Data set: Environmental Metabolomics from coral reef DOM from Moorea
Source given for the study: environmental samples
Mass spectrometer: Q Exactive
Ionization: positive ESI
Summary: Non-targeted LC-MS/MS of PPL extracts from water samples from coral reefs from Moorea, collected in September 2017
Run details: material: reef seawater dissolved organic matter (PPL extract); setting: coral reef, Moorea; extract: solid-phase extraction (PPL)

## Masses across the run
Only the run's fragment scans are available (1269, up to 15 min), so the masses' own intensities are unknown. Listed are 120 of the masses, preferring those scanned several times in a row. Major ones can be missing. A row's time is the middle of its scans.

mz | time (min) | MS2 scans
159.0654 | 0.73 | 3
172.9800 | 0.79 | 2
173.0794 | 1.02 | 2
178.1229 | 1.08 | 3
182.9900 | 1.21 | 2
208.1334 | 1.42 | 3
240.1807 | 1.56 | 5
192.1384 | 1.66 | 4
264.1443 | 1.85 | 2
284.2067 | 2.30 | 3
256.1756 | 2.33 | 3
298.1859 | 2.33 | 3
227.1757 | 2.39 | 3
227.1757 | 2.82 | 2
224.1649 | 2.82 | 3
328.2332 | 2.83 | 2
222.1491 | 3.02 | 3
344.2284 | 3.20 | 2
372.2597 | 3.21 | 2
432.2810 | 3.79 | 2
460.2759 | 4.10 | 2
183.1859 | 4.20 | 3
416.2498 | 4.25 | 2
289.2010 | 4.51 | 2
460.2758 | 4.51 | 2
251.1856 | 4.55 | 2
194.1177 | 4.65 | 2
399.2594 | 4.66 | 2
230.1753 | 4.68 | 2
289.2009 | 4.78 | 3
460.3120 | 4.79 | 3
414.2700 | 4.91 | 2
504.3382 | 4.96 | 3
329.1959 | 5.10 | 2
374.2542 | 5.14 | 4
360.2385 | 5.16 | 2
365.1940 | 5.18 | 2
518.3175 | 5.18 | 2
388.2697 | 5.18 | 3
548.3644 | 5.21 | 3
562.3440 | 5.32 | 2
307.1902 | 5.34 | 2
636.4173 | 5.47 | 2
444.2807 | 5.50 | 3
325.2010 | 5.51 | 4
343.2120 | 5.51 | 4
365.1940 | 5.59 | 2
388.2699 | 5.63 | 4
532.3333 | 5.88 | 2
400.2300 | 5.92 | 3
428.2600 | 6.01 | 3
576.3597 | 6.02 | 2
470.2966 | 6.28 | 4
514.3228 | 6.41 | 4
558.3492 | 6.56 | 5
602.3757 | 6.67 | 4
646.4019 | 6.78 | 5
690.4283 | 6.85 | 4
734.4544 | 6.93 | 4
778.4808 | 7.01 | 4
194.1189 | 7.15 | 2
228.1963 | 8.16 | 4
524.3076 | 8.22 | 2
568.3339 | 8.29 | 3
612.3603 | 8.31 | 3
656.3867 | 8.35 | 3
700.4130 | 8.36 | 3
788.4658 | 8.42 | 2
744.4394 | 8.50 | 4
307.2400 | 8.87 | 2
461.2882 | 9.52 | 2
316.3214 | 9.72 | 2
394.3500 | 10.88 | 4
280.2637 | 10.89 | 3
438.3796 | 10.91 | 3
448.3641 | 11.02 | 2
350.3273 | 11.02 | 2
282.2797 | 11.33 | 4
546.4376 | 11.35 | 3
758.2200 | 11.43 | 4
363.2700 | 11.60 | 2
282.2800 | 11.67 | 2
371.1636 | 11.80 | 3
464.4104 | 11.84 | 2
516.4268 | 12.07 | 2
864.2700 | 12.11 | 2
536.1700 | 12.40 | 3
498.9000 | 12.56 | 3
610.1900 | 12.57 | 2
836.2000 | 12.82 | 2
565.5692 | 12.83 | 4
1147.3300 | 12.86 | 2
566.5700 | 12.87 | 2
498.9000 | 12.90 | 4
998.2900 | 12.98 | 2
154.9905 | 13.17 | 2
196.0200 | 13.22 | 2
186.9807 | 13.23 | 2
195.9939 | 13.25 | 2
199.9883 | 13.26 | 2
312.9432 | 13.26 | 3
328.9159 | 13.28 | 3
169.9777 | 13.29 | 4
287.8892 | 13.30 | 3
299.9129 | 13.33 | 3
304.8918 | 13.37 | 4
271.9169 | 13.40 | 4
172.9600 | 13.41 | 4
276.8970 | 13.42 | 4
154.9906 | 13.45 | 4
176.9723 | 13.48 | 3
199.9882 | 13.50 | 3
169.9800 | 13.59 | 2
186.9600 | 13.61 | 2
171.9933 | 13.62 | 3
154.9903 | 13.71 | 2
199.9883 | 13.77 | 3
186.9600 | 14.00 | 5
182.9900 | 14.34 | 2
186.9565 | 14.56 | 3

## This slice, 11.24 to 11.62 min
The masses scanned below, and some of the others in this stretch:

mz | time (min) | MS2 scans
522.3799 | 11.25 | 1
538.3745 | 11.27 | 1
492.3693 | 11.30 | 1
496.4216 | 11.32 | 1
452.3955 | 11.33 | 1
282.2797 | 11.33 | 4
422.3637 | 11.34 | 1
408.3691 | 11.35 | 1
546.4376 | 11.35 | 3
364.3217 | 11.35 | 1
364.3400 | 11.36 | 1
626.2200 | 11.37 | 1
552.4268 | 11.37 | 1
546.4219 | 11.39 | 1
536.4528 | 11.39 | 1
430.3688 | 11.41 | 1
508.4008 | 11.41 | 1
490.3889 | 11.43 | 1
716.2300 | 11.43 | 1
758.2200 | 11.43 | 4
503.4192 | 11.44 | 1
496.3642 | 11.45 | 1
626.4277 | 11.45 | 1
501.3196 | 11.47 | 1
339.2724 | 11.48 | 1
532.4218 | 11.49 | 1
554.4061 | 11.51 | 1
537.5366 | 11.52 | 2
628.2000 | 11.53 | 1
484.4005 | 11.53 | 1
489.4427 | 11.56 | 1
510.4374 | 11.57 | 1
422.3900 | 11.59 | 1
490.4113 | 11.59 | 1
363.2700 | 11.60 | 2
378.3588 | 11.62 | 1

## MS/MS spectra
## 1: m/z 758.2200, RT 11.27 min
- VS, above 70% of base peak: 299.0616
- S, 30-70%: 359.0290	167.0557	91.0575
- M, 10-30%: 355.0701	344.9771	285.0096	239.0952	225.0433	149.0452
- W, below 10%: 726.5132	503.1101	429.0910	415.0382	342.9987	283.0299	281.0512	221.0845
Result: Likely siloxane background ion. Estimated probability 0.95.

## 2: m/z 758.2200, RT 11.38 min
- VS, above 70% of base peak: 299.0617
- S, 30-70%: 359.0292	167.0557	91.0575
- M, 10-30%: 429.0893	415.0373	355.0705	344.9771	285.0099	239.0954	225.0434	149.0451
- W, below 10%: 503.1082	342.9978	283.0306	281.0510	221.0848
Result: Likely siloxane background ion. Estimated probability 0.95.

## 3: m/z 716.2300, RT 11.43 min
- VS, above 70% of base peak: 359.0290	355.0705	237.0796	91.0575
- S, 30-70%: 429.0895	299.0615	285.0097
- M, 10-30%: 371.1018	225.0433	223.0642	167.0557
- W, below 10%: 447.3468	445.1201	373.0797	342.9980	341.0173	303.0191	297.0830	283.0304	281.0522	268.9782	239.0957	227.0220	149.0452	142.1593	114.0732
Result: Likely siloxane background ion. Estimated probability 0.95.

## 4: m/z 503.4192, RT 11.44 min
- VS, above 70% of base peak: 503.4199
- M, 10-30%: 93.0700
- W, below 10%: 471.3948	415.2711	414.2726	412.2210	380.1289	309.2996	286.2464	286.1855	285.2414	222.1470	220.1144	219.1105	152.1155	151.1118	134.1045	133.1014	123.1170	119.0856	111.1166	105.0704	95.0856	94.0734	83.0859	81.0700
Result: Precursor loses CH4O to 471.3948. Low-mass fragments fit 151.1118 C10H15O+, 133.1014 C10H13+, 123.1170 C9H15+, 119.0856 C9H11+, 111.1166 C8H15+, 105.0704 C8H9+, 95.0856 C7H11+, 93.0700 C7H9+, 83.0859 C6H11+, 81.0700 C6H9+.

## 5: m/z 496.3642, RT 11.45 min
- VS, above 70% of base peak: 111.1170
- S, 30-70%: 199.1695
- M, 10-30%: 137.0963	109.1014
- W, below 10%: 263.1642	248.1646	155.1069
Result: The ion is best explained as C28H50NO6+.
Peaks: 263.1642 C16H23O3+; 248.1646 C15H22NO2+; 199.1695 C12H23O2+; 155.1069 C9H15O2+; 137.0963 C9H13O+; 111.1170 C8H15+; 109.1014 C8H13+

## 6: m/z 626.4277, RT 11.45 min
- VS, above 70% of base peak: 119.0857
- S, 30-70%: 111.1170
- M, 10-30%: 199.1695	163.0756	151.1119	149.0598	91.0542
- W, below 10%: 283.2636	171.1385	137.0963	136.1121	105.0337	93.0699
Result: Ranked ion formulas (unconfirmed): C34H60NO9+, score 0.73. The first would be C34H56O9 as [M+NH4]+. Under C34H60NO9+: peaks explained: 283.2636 C18H35O2+, 199.1695 C12H23O2+, 171.1385 C10H19O2+, 163.0756 C10H11O2+, 151.1119 C10H15O+, 149.0598 C9H9O2+, 137.0963 C9H13O+, 119.0857 C9H11+, 111.1170 C8H15+, 105.0337 C7H5O+, 93.0699 C7H9+, 91.0542 C7H7+.

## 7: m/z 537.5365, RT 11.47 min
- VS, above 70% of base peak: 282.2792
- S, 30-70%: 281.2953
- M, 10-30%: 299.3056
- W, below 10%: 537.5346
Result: Tentatively N-[2-(hexadecanoylamino)ethyl]hexadecanamide, CCCCCCCCCCCCCCCC(=O)NCCNC(=O)CCCCCCCCCCCCCCC or a related isomer (C34H68N2O2, [M+H]+). Estimated probability 0.51. Likely class: Fatty Acyls.
Possible structures for C34H68N2O2 [M+H]+ (probability): N-[2-(hexadecanoylamino)ethyl]hexadecanamide, CCCCCCCCCCCCCCCC(=O)NCCNC(=O)CCCCCCCCCCCCCCC: 0.42; 2-hexyl-N-[2-(2-hexyldecanoylamino)ethyl]decanamide, CCCCCCCCC(CCCCCC)C(=O)NCCNC(=O)C(CCCCCC)CCCCCCCC: 0.04; none of these: 0.54
Peaks: 537.5346 C34H69N2O2+ (precursor); 299.3056 C18H39N2O+; 282.2792 C18H36NO+; 281.2953 C18H37N2+

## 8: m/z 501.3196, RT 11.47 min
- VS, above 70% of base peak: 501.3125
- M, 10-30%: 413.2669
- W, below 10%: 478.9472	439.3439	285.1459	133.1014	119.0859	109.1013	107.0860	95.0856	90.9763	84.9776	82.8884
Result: Low-mass fragments fit 133.1014 C10H13+, 119.0859 C9H11+, 109.1013 C8H13+, 107.0860 C8H11+, 95.0856 C7H11+. Ranked ion formulas (unconfirmed): C23H50O9P+, score 0.50; C28H46NaO6+, score 0.14; C25H50KO7+, score 0.11.

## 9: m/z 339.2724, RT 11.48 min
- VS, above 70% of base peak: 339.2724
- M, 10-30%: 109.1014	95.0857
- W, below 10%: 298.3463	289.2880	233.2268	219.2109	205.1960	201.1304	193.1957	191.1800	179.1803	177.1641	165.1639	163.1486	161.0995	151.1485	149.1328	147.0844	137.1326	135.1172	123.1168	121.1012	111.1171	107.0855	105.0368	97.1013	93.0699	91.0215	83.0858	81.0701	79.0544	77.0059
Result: Low-mass fragments fit 165.1639 C12H21+, 163.1486 C12H19+, 151.1485 C11H19+, 149.1328 C11H17+, 137.1326 C10H17+, 135.1172 C10H15+, 123.1168 C9H15+, 121.1012 C9H13+, 111.1171 C8H15+, 109.1014 C8H13+, 107.0855 C8H11+, 97.1013 C7H13+, 95.0857 C7H11+, 93.0699 C7H9+, 83.0858 C6H11+, 81.0701 C6H9+, 79.0544 C6H7+.

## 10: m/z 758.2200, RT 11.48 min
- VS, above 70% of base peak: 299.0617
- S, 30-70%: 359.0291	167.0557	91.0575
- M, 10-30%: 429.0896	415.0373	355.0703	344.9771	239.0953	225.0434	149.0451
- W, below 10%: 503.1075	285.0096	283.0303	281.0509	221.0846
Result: Likely siloxane background ion. Estimated probability 0.95.

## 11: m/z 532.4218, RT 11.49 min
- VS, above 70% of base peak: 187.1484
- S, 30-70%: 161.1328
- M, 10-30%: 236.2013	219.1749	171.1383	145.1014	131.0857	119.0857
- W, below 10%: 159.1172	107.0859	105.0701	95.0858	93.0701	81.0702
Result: Best ion formula, uncertain: C29H58NO7+. Estimated probability 0.56.
Peaks: 236.2013 C15H26NO+; 219.1749 C15H23O+; 187.1484 C14H19+; 171.1383 C10H19O2+; 161.1328 C12H17+; 159.1172 C12H15+; 145.1014 C11H13+; 131.0857 C10H11+; 119.0857 C9H11+; 107.0859 C8H11+; 105.0701 C8H9+; 95.0858 C7H11+; 93.0701 C7H9+; 81.0702 C6H9+

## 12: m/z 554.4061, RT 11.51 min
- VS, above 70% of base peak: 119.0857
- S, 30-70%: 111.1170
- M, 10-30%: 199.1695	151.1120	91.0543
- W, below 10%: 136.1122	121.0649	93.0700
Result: Best ion formula, uncertain: C31H56NO7+. This scan alone may not settle the call. Estimated probability 0.69.
Peaks: 199.1695 C12H23O2+; 151.1120 C10H15O+; 136.1122 C9H14N+; 121.0649 C8H9O+; 119.0857 C9H11+; 111.1170 C8H15+; 93.0700 C7H9+; 91.0543 C7H7+

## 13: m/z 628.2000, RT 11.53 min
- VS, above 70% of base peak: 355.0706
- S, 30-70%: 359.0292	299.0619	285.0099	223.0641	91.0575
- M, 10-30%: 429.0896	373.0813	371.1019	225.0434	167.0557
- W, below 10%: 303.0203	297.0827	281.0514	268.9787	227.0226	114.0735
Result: Likely siloxane background ion. Estimated probability 0.95.

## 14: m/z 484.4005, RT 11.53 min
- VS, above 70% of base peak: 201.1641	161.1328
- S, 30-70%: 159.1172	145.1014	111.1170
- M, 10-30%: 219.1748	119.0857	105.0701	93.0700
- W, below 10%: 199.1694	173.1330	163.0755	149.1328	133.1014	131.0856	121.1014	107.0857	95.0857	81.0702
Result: Best ion formula, uncertain: C28H54NO5+. Estimated probability 0.65.
Peaks: 219.1748 C15H23O+; 201.1641 C15H21+; 199.1694 C12H23O2+; 173.1330 C13H17+; 163.0755 C10H11O2+; 161.1328 C12H17+; 159.1172 C12H15+; 149.1328 C11H17+; 145.1014 C11H13+; 133.1014 C10H13+; 131.0856 C10H11+; 121.1014 C9H13+; 119.0857 C9H11+; 111.1170 C8H15+; 107.0857 C8H11+; 105.0701 C8H9+; 95.0857 C7H11+; 93.0700 C7H9+; 81.0702 C6H9+

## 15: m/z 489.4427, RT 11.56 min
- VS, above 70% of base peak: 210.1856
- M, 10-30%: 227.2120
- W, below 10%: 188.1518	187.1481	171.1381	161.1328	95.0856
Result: The ion is C31H57N2O2+. Estimated probability 0.99.
Peaks: 227.2120 C13H27N2O+; 210.1856 C13H24NO+; 187.1481 C14H19+; 171.1381 C10H19O2+; 161.1328 C12H17+; 95.0856 C7H11+

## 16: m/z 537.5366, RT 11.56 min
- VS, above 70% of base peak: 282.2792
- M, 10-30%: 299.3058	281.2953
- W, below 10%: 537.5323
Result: Tentatively N-[2-(hexadecanoylamino)ethyl]hexadecanamide, CCCCCCCCCCCCCCCC(=O)NCCNC(=O)CCCCCCCCCCCCCCC or a related isomer (C34H68N2O2, [M+H]+). Estimated probability 0.51. Likely class: Fatty Acyls.
Possible structures for C34H68N2O2 [M+H]+ (probability): N-[2-(hexadecanoylamino)ethyl]hexadecanamide, CCCCCCCCCCCCCCCC(=O)NCCNC(=O)CCCCCCCCCCCCCCC: 0.42; 2-hexyl-N-[2-(2-hexyldecanoylamino)ethyl]decanamide, CCCCCCCCC(CCCCCC)C(=O)NCCNC(=O)C(CCCCCC)CCCCCCCC: 0.04; none of these: 0.54
Peaks: 537.5323 C34H69N2O2+ (precursor); 299.3058 C18H39N2O+; 282.2792 C18H36NO+; 281.2953 C18H37N2+

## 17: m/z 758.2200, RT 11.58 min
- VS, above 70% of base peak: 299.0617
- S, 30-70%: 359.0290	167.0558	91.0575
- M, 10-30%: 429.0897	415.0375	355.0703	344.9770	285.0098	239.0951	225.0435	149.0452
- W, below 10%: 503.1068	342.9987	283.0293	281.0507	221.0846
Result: Likely siloxane background ion. Estimated probability 0.95.

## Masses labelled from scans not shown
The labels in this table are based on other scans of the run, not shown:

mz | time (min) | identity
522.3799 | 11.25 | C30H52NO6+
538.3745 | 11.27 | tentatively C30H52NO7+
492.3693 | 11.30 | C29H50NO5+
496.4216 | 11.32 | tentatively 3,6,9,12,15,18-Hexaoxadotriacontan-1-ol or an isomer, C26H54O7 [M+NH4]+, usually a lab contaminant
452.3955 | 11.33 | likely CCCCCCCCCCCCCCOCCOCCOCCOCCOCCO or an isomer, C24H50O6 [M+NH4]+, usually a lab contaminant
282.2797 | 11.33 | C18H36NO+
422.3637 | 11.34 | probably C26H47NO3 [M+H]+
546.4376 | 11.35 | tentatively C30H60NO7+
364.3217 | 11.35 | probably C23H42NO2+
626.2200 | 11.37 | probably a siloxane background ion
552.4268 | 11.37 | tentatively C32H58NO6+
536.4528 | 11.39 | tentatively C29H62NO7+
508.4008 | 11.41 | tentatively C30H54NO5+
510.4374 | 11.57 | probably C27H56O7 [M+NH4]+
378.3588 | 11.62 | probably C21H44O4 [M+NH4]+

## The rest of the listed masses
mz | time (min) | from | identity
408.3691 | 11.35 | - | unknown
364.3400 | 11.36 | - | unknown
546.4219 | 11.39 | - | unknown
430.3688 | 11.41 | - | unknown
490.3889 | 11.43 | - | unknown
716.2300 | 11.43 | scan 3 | probably a siloxane background ion
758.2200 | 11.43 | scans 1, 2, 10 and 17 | probably a siloxane background ion
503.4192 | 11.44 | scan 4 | unknown
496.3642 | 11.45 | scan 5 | C28H50NO6+
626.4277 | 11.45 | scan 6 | unknown
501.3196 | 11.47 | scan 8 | unknown
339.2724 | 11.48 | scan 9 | unknown
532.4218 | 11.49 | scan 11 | tentatively C29H58NO7+
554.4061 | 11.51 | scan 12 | tentatively C31H56NO7+
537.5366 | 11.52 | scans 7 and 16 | tentatively N-[2-(hexadecanoylamino)ethyl]hexadecanamide or an isomer, C34H68N2O2 [M+H]+, usually a lab contaminant
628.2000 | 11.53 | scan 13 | probably a siloxane background ion
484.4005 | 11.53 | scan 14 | tentatively C28H54NO5+
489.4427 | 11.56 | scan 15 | C31H57N2O2+
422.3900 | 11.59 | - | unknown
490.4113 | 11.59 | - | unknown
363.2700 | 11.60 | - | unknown